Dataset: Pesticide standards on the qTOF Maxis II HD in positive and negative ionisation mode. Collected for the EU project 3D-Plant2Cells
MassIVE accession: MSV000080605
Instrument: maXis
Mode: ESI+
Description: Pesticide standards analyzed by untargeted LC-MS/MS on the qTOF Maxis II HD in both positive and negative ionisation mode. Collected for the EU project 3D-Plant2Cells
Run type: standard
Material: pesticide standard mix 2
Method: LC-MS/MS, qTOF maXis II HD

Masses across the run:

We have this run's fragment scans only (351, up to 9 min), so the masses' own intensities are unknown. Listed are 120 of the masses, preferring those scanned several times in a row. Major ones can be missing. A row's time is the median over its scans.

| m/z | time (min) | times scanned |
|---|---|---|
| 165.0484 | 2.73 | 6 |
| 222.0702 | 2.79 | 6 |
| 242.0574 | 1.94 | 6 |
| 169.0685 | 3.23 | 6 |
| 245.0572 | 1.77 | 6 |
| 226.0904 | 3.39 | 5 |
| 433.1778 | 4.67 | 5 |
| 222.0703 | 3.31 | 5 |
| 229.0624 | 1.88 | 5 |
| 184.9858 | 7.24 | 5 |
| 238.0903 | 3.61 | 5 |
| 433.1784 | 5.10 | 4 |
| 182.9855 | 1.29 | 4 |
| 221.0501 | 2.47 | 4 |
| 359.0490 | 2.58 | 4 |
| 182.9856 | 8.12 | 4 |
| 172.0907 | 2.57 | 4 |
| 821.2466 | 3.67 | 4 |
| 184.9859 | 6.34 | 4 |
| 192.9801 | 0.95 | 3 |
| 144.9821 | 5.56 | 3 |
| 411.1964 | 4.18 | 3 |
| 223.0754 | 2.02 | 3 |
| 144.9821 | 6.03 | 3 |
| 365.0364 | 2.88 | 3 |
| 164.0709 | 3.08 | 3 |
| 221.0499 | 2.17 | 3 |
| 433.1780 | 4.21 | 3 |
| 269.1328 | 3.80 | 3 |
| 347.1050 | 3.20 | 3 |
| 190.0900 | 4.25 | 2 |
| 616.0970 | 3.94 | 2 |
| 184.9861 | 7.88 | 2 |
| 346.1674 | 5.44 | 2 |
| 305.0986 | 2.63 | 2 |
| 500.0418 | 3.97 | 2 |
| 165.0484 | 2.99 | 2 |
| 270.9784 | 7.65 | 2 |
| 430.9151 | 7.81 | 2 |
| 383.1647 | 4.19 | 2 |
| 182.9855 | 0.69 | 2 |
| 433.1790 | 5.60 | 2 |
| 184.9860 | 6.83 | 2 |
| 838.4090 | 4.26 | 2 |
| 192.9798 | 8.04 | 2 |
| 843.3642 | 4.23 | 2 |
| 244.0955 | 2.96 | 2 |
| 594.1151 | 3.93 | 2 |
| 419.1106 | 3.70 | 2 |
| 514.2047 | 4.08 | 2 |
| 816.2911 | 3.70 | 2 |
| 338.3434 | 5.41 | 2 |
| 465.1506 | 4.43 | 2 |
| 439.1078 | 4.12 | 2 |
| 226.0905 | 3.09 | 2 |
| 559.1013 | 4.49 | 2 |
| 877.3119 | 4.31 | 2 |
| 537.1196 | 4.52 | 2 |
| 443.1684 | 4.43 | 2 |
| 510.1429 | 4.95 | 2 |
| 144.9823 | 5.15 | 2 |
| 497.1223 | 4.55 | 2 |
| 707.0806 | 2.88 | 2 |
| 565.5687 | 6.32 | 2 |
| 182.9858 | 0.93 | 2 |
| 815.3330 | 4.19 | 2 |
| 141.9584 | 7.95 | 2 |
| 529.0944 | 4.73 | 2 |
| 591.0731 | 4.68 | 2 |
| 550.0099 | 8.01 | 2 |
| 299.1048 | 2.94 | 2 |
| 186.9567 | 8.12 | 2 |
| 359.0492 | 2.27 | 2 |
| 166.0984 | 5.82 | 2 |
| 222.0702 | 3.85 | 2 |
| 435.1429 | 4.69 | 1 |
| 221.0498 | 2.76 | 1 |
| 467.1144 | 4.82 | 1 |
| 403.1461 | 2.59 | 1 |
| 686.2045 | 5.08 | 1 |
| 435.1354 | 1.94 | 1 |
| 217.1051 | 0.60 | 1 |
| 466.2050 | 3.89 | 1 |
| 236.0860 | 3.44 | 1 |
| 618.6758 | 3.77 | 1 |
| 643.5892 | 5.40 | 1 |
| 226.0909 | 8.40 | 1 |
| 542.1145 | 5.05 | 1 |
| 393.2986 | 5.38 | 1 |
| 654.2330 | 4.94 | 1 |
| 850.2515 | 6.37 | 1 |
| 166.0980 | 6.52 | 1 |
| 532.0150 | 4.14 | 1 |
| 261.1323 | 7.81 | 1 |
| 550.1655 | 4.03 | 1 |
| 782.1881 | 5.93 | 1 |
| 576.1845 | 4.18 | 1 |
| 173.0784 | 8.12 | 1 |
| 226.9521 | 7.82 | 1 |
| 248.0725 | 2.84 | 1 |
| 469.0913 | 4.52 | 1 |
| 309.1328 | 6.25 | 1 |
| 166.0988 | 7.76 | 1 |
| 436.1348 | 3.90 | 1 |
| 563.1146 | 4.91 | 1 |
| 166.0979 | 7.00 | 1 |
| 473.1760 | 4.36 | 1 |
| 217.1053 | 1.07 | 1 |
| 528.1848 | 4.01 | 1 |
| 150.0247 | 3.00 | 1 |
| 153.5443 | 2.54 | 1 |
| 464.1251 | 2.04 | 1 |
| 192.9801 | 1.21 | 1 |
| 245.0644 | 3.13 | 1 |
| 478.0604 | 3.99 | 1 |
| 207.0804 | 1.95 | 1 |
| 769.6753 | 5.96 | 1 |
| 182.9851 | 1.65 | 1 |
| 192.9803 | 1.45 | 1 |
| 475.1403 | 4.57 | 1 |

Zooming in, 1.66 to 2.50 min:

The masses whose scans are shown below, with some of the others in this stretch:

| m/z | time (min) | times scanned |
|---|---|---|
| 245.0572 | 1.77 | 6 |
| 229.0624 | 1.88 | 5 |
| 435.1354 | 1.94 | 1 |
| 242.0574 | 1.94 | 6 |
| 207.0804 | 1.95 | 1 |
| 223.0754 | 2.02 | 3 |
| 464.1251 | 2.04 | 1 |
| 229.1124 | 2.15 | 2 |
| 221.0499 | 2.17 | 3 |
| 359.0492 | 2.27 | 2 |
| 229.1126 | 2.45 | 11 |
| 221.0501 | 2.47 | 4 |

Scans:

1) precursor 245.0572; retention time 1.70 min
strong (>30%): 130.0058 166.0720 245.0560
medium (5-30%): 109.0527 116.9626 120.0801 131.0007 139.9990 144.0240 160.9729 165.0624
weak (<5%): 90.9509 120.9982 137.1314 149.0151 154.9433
Tentative: Aldoxycarb (C7H14N2O4S, [M+Na]+), CNC(=O)ON=CC(C)(C)S(C)(=O)=O, or a close isomer. (Sulfonyls).
Annotated peaks:
  109.0527 C6H7NO+•
  245.0560 precursor

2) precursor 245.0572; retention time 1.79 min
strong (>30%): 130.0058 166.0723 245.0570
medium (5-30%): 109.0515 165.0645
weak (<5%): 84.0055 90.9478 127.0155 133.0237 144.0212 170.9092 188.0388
Neutral formula C7H14N2O4S ([M+Na]+); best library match Aldoxycarb, SMILES CNC(=O)ON=CC(C)(C)S(C)(=O)=O. Belongs to Organosulfur compounds / Sulfonyls.
Annotated peaks:
  165.0645 C6H10N2NaO2+ (CH4O2S lost)
  188.0388 C7H10NO3S+
  245.0570 precursor

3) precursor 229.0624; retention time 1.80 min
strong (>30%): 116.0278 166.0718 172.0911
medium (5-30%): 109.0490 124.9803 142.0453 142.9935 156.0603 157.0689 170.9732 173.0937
[M+Na]+ of Aldicarb sulfoxide (C7H14N2O3S); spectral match. CNC(=O)ON=CC(C)(C)S(C)=O. (Organic carbonic acids and derivatives)

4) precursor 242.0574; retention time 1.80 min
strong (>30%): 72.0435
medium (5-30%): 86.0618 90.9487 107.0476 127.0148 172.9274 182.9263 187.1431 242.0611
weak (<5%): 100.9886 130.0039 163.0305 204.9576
Ion formula C7H13N3NaO3S+; adduct and structure open. A better scan would help confirm this.

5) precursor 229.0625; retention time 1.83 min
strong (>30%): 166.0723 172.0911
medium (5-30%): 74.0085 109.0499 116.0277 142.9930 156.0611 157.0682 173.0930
[M+Na]+ of C7H14N2O3S, probably Aldicarb sulfoxide, CNC(=O)ON=CC(C)(C)[S+](C)[O-]. Some main peaks are unassigned, so the spectrum may be mixed.

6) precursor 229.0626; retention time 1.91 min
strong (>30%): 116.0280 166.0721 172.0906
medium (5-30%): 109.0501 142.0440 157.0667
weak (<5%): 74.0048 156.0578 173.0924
Level 2: Aldicarb sulfoxide | C7H14N2O3S | [M+Na]+ | CNC(=O)ON=CC(C)(C)S(C)=O Isomers are not excluded. Compound class: Organic acids and derivatives > Organic carbonic acids and derivatives.
Annotated peaks:
  157.0667 C6H14NaOS+ (CN2O2 lost)

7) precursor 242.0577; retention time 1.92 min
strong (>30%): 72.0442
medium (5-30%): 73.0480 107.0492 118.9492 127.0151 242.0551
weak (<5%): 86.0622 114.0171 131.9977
C7H13N3O3S, seen as [M+Na]+; assigned to CNC(=O)ON=C(SC)C(=O)N(C)C.
Annotated peaks:
  72.0442 C3H6NO+
  114.0171 C2H5NNaO3+
  242.0551 precursor
Candidates for C7H13N3O3S [M+Na]+, with the chance of each:
  CNC(=O)ON=C(SC)C(=O)N(C)C: 0.90
  not listed: 0.10

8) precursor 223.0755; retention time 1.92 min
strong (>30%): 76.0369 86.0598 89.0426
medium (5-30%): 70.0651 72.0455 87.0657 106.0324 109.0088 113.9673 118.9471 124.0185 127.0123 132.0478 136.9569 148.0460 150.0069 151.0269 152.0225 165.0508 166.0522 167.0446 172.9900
[M+H]+ of C7H14N2O4S, probably Aldoxycarb, CNC(=O)ON=CC(C)(C)S(C)(=O)=O. Class: Sulfonyls.
Annotated peaks:
  70.0651 C4H8N+
  72.0455 C3H6NO+
  86.0598 C4H8NO+
  89.0426 C4H9S+
  106.0324 C3H8NOS+
  132.0478 C5H10NOS+ (C2H5NO3 lost)
Candidates for C7H14N2O4S [M+H]+, with the chance of each:
  Aldoxycarb, CNC(=O)ON=CC(C)(C)S(C)(=O)=O: 0.85
  not listed: 0.15

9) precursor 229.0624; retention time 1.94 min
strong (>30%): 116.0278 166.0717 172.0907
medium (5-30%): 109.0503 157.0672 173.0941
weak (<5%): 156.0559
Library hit: Aldicarb sulfoxide; C7H14N2O3S; [M+Na]+; CNC(=O)ON=CC(C)(C)S(C)=O. Regioisomers cannot be ruled out by MS2. Class: Organic acids and derivatives > Organic carbonic acids and derivatives.
Annotated peaks:
  157.0672 C6H14NaOS+ (CN2O2 lost)

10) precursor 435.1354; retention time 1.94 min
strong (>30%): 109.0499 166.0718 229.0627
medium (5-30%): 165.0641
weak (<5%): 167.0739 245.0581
Comes out with scan 3, and the two masses fit one molecule, C7H14N2O3S, as [M+Na]+ there and [2M+Na]+ here. [2M+Na]+ of C7H14N2O3S; best candidate, uncertain: Aldicarb sulfoxide, CNC(=O)ON=CC(C)(C)[S+](C)[O-]. Class: Organic carbonic acids and derivatives. Another ion of the same compound would help confirm this.
Annotated peaks:
  109.0499 C3H9O4+
  165.0641 C6H10N2NaO2+
  229.0627 C7H14N2NaO3S+
  245.0581 C7H14N2NaO4S+

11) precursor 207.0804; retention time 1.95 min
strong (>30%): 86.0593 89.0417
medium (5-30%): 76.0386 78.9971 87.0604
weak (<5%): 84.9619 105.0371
Appears at about the same time as scan 3, and together they fit one molecule, C7H14N2O3S, as [M+Na]+ there and [M+H]+ here. [M+H]+ of C7H14N2O3S; a weak lead is Aldicarb sulfoxide, CNC(=O)ON=CC(C)(C)[S+](C)[O-] or something close to it.
Annotated peaks:
  76.0386 C2H6NO2+
  86.0593 C4H8NO+
  89.0417 C4H9S+
  105.0371 C4H9OS+
Candidates for C7H14N2O3S [M+H]+, with the chance of each:
  Aldicarb sulfoxide, CNC(=O)ON=CC(C)(C)[S+](C)[O-]: 0.41
  not listed: 0.59

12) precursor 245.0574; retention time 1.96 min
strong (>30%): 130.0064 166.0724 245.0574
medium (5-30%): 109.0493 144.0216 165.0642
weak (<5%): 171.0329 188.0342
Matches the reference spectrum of Aldoxycarb. Formula C7H14N2O4S, ion [M+Na]+, structure CNC(=O)ON=CC(C)(C)S(C)(=O)=O. The spectrum does not separate it from Butoxycarboxim (CNC(=O)ON=C(C)C(C)S(C)(=O)=O). (Organosulfur compounds > Sulfonyls).
Annotated peaks:
  109.0493 C3H9O4+
  165.0642 C6H10N2NaO2+ (CH4O2S lost)
  245.0574 precursor

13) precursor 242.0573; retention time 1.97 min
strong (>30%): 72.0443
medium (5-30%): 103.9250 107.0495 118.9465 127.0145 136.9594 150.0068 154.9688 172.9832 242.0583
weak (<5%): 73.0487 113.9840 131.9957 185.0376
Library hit: CNC(=O)ON=C(SC)C(=O)N(C)C; C7H13N3O3S; [M+Na]+. (Organic acids and derivatives > Carboxylic acids and derivatives).
Annotated peaks:
  72.0443 C3H6NO+
  127.0145 C4H3N2O3+
  185.0376 C7H9N2O2S+
  242.0583 precursor

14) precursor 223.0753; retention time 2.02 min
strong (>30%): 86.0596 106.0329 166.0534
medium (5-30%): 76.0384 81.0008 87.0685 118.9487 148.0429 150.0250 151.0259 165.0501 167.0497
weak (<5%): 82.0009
[M+H]+ of C7H14N2O4S, probably Aldoxycarb, CNC(=O)ON=CC(C)(C)S(C)(=O)=O. Class: Sulfonyls.
Annotated peaks:
  81.0008 CH5O2S+
  86.0596 C4H8NO+
  106.0329 C3H8NOS+
  148.0429 C5H10NO2S+ (piece *N=CC(C)(C)S(C)(=O)=O)
  166.0534 C5H12NO3S+ (piece *ON=CC(C)(C)S(C)(=O)=O)
  167.0497 C4H11N2O3S+ (C3H4O lost)
Candidates for C7H14N2O4S [M+H]+, with the chance of each:
  Aldoxycarb, CNC(=O)ON=CC(C)(C)S(C)(=O)=O: 0.89
  Butoxycarboxim, CNC(=O)ON=C(C)C(C)S(C)(=O)=O: 0.05
  not listed: 0.06

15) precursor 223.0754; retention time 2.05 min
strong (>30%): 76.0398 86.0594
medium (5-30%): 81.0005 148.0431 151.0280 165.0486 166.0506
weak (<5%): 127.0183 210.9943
Aldoxycarb, C7H14N2O4S, [M+H]+, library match (level 2). SMILES CNC(=O)ON=CC(C)(C)S(C)(=O)=O. Compound class: Sulfonyls.
Annotated peaks:
  76.0398 C2H6NO2+
  81.0005 CH5O2S+
  86.0594 C4H8NO+
  148.0431 C5H10NO2S+ (piece *N=CC(C)(C)S(C)(=O)=O)

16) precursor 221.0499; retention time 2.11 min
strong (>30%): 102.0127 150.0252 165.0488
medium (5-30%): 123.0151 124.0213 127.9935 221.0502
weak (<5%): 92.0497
Putatively Thidiazuron (C9H8N4OS, [M+H]+): O=C(Nc1ccccc1)Nc1cnns1. (Benzenoids > Benzene and substituted derivatives).
Annotated peaks:
  92.0497 C6H6N+ (piece *Nc1ccccc1)
  124.0213 C6H6NS+ (C3H3N3O lost)
  150.0252 C7H6N2S+•
  165.0488 C8H9N2S+ (CN2O lost)
  221.0502 precursor

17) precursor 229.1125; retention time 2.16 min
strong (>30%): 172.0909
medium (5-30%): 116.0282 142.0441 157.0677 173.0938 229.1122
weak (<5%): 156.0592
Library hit: Tebuthiuron; C9H16N4OS; [M+H]+; CNC(=O)N(C)c1nnc(C(C)(C)C)s1. No standard was run, so an isomer is possible. (Azoles).
Annotated peaks:
  116.0282 C3H6N3S+
  142.0441 C5H8N3S+ (C4H9NO lost)
  156.0592 C6H10N3S+ (C3H7NO lost)
  172.0909 C7H14N3S+ (piece *N(C)c1nnc(C(C)(C)C)s1)
  229.1122 precursor

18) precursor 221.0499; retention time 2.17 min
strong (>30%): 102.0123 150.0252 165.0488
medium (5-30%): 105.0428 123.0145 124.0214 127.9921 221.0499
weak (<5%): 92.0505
Thidiazuron, C9H8N4OS, [M+H]+, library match (level 2). SMILES O=C(Nc1ccccc1)Nc1cnns1. Compound class: Benzenoids > Benzene and substituted derivatives.
Annotated peaks:
  92.0505 C6H6N+ (piece *Nc1ccccc1)
  124.0214 C6H6NS+ (C3H3N3O lost)
  127.9921 C3H2N3OS+ (C6H7N lost)
  150.0252 C7H6N2S+•
  165.0488 C8H9N2S+ (CN2O lost)
  221.0499 precursor

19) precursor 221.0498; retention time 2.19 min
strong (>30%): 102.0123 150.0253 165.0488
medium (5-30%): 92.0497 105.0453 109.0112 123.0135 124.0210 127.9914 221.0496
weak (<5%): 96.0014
Neutral formula C9H8N4OS ([M+H]+); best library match Thidiazuron, SMILES O=C(Nc1ccccc1)Nc1cnns1. Stereochemistry is not determined. (Benzene and substituted derivatives).
Annotated peaks:
  92.0497 C6H6N+ (piece *Nc1ccccc1)
  105.0453 C6H5N2+
  109.0112 C6H5S+
  124.0210 C6H6NS+ (C3H3N3O lost)
  127.9914 C3H2N3OS+ (C6H7N lost)
  150.0253 C7H6N2S+•
  165.0488 C8H9N2S+ (CN2O lost)
  221.0496 precursor

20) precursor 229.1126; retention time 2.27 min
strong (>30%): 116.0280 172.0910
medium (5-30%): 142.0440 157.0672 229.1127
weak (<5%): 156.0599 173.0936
Putatively Tebuthiuron (C9H16N4OS, [M+H]+): CNC(=O)N(C)c1nnc(C(C)(C)C)s1 Isomers are not excluded. (Azoles).
Annotated peaks:
  116.0280 C3H6N3S+
  142.0440 C5H8N3S+ (C4H9NO lost)
  156.0599 C6H10N3S+ (C3H7NO lost)
  172.0910 C7H14N3S+ (piece *N(C)c1nnc(C(C)(C)C)s1)
  229.1127 precursor

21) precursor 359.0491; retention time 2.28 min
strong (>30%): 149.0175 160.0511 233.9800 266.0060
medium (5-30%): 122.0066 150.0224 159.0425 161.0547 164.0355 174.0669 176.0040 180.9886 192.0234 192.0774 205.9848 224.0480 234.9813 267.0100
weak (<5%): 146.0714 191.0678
Formula candidates: C12H15N4O5S2+ 0.36.

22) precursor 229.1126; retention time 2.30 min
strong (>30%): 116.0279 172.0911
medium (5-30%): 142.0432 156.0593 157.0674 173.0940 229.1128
[M+H]+, C9H16N4OS, CNC(=O)N(C)c1nnc(C(C)(C)C)s1, Tebuthiuron [level 2]. Compound class: Organoheterocyclic compounds > Azoles.
Annotated peaks:
  116.0279 C3H6N3S+
  142.0432 C5H8N3S+ (C4H9NO lost)
  156.0593 C6H10N3S+ (C3H7NO lost)
  172.0911 C7H14N3S+ (piece *N(C)c1nnc(C(C)(C)C)s1)
  229.1128 precursor

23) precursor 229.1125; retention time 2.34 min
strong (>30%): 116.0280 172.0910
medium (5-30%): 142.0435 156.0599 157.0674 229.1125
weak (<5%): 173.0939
[M+H]+, C9H16N4OS, CNC(=O)N(C)c1nnc(C(C)(C)C)s1, Tebuthiuron [level 2] A positional isomer or stereoisomer could give the same spectrum. Compound class: Organoheterocyclic compounds > Azoles.
Annotated peaks:
  116.0280 C3H6N3S+
  142.0435 C5H8N3S+ (C4H9NO lost)
  156.0599 C6H10N3S+ (C3H7NO lost)
  172.0910 C7H14N3S+ (piece *N(C)c1nnc(C(C)(C)C)s1)
  229.1125 precursor

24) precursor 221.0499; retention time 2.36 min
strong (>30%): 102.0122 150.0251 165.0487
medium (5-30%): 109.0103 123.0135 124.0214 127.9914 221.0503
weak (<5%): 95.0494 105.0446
C9H8N4OS, seen as [M+H]+. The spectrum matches Thidiazuron, O=C(Nc1ccccc1)Nc1cnns1 (MSI level 2). Belongs to Benzenoids / Benzene and substituted derivatives.
Annotated peaks:
  95.0494 C6H7O+
  105.0446 C6H5N2+
  109.0103 C6H5S+
  123.0135 C6H5NS+•
  124.0214 C6H6NS+ (C3H3N3O lost)
  127.9914 C3H2N3OS+ (C6H7N lost)
  150.0251 C7H6N2S+•
  165.0487 C8H9N2S+ (CN2O lost)
  221.0503 precursor

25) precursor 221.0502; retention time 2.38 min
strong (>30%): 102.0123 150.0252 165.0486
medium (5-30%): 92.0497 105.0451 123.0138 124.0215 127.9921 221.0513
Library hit: Thidiazuron; C9H8N4OS; [M+H]+; O=C(Nc1ccccc1)Nc1cnns1. Compound class: Benzenoids > Benzene and substituted derivatives.
Annotated peaks:
  92.0497 C6H6N+ (piece *Nc1ccccc1)
  105.0451 C6H5N2+
  123.0138 C6H5NS+•
  124.0215 C6H6NS+ (C3H3N3O lost)
  127.9921 C3H2N3OS+ (C6H7N lost)
  150.0252 C7H6N2S+•
  165.0486 C8H9N2S+ (CN2O lost)
  221.0513 precursor

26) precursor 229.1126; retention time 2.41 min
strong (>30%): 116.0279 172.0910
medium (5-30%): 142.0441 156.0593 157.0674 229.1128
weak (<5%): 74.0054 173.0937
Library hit: Tebuthiuron; C9H16N4OS; [M+H]+; CNC(=O)N(C)c1nnc(C(C)(C)C)s1. Isomers are not excluded. Compound class: Azoles.
Annotated peaks:
  74.0054 C2H4NS+
  116.0279 C3H6N3S+
  142.0441 C5H8N3S+ (C4H9NO lost)
  156.0593 C6H10N3S+ (C3H7NO lost)
  172.0910 C7H14N3S+ (piece *N(C)c1nnc(C(C)(C)C)s1)
  229.1128 precursor

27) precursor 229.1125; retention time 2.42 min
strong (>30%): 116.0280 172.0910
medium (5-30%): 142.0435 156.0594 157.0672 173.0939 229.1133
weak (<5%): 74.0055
Level 2: Tebuthiuron | C9H16N4OS | [M+H]+ | CNC(=O)N(C)c1nnc(C(C)(C)C)s1. Belongs to Azoles.
Annotated peaks:
  74.0055 C2H4NS+
  116.0280 C3H6N3S+
  142.0435 C5H8N3S+ (C4H9NO lost)
  156.0594 C6H10N3S+ (C3H7NO lost)
  172.0910 C7H14N3S+ (piece *N(C)c1nnc(C(C)(C)C)s1)
  229.1133 precursor

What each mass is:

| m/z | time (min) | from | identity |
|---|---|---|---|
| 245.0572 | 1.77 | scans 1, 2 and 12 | putatively Aldoxycarb, C7H14N2O4S [M+Na]+ |
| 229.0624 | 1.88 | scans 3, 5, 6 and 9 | putatively Aldicarb sulfoxide, C7H14N2O3S [M+Na]+ |
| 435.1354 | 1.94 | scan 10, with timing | probably [2M+Na]+ of the molecule that gives 229.0624 (putatively Aldicarb sulfoxide) |
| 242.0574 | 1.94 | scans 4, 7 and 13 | CNC(=O)ON=C(SC)C(=O)N(C)C, C7H13N3O3S [M+Na]+ |
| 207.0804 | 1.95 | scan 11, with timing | probably [M+H]+ of the molecule that gives 229.0624 (putatively Aldicarb sulfoxide) |
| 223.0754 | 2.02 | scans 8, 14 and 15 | likely Aldoxycarb, C7H14N2O4S [M+H]+ |
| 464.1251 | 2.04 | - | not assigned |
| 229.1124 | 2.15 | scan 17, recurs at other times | putatively Tebuthiuron, C9H16N4OS [M+H]+ (perhaps background, or a peak's tail) |
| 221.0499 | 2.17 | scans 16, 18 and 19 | putatively Thidiazuron, C9H8N4OS [M+H]+ |
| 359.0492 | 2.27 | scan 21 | not assigned |
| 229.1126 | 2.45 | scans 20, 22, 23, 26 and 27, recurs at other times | putatively Tebuthiuron, C9H16N4OS [M+H]+ (perhaps background, or a peak's tail) |
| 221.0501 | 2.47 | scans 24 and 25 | putatively Thidiazuron, C9H8N4OS [M+H]+ |

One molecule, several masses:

- At 1.88 min, 3 masses probably come from one molecule, putatively Aldicarb sulfoxide (C7H14N2O3S): 229.0624 [M+Na]+, 207.0804 [M+H]+ and 435.1354 [2M+Na]+.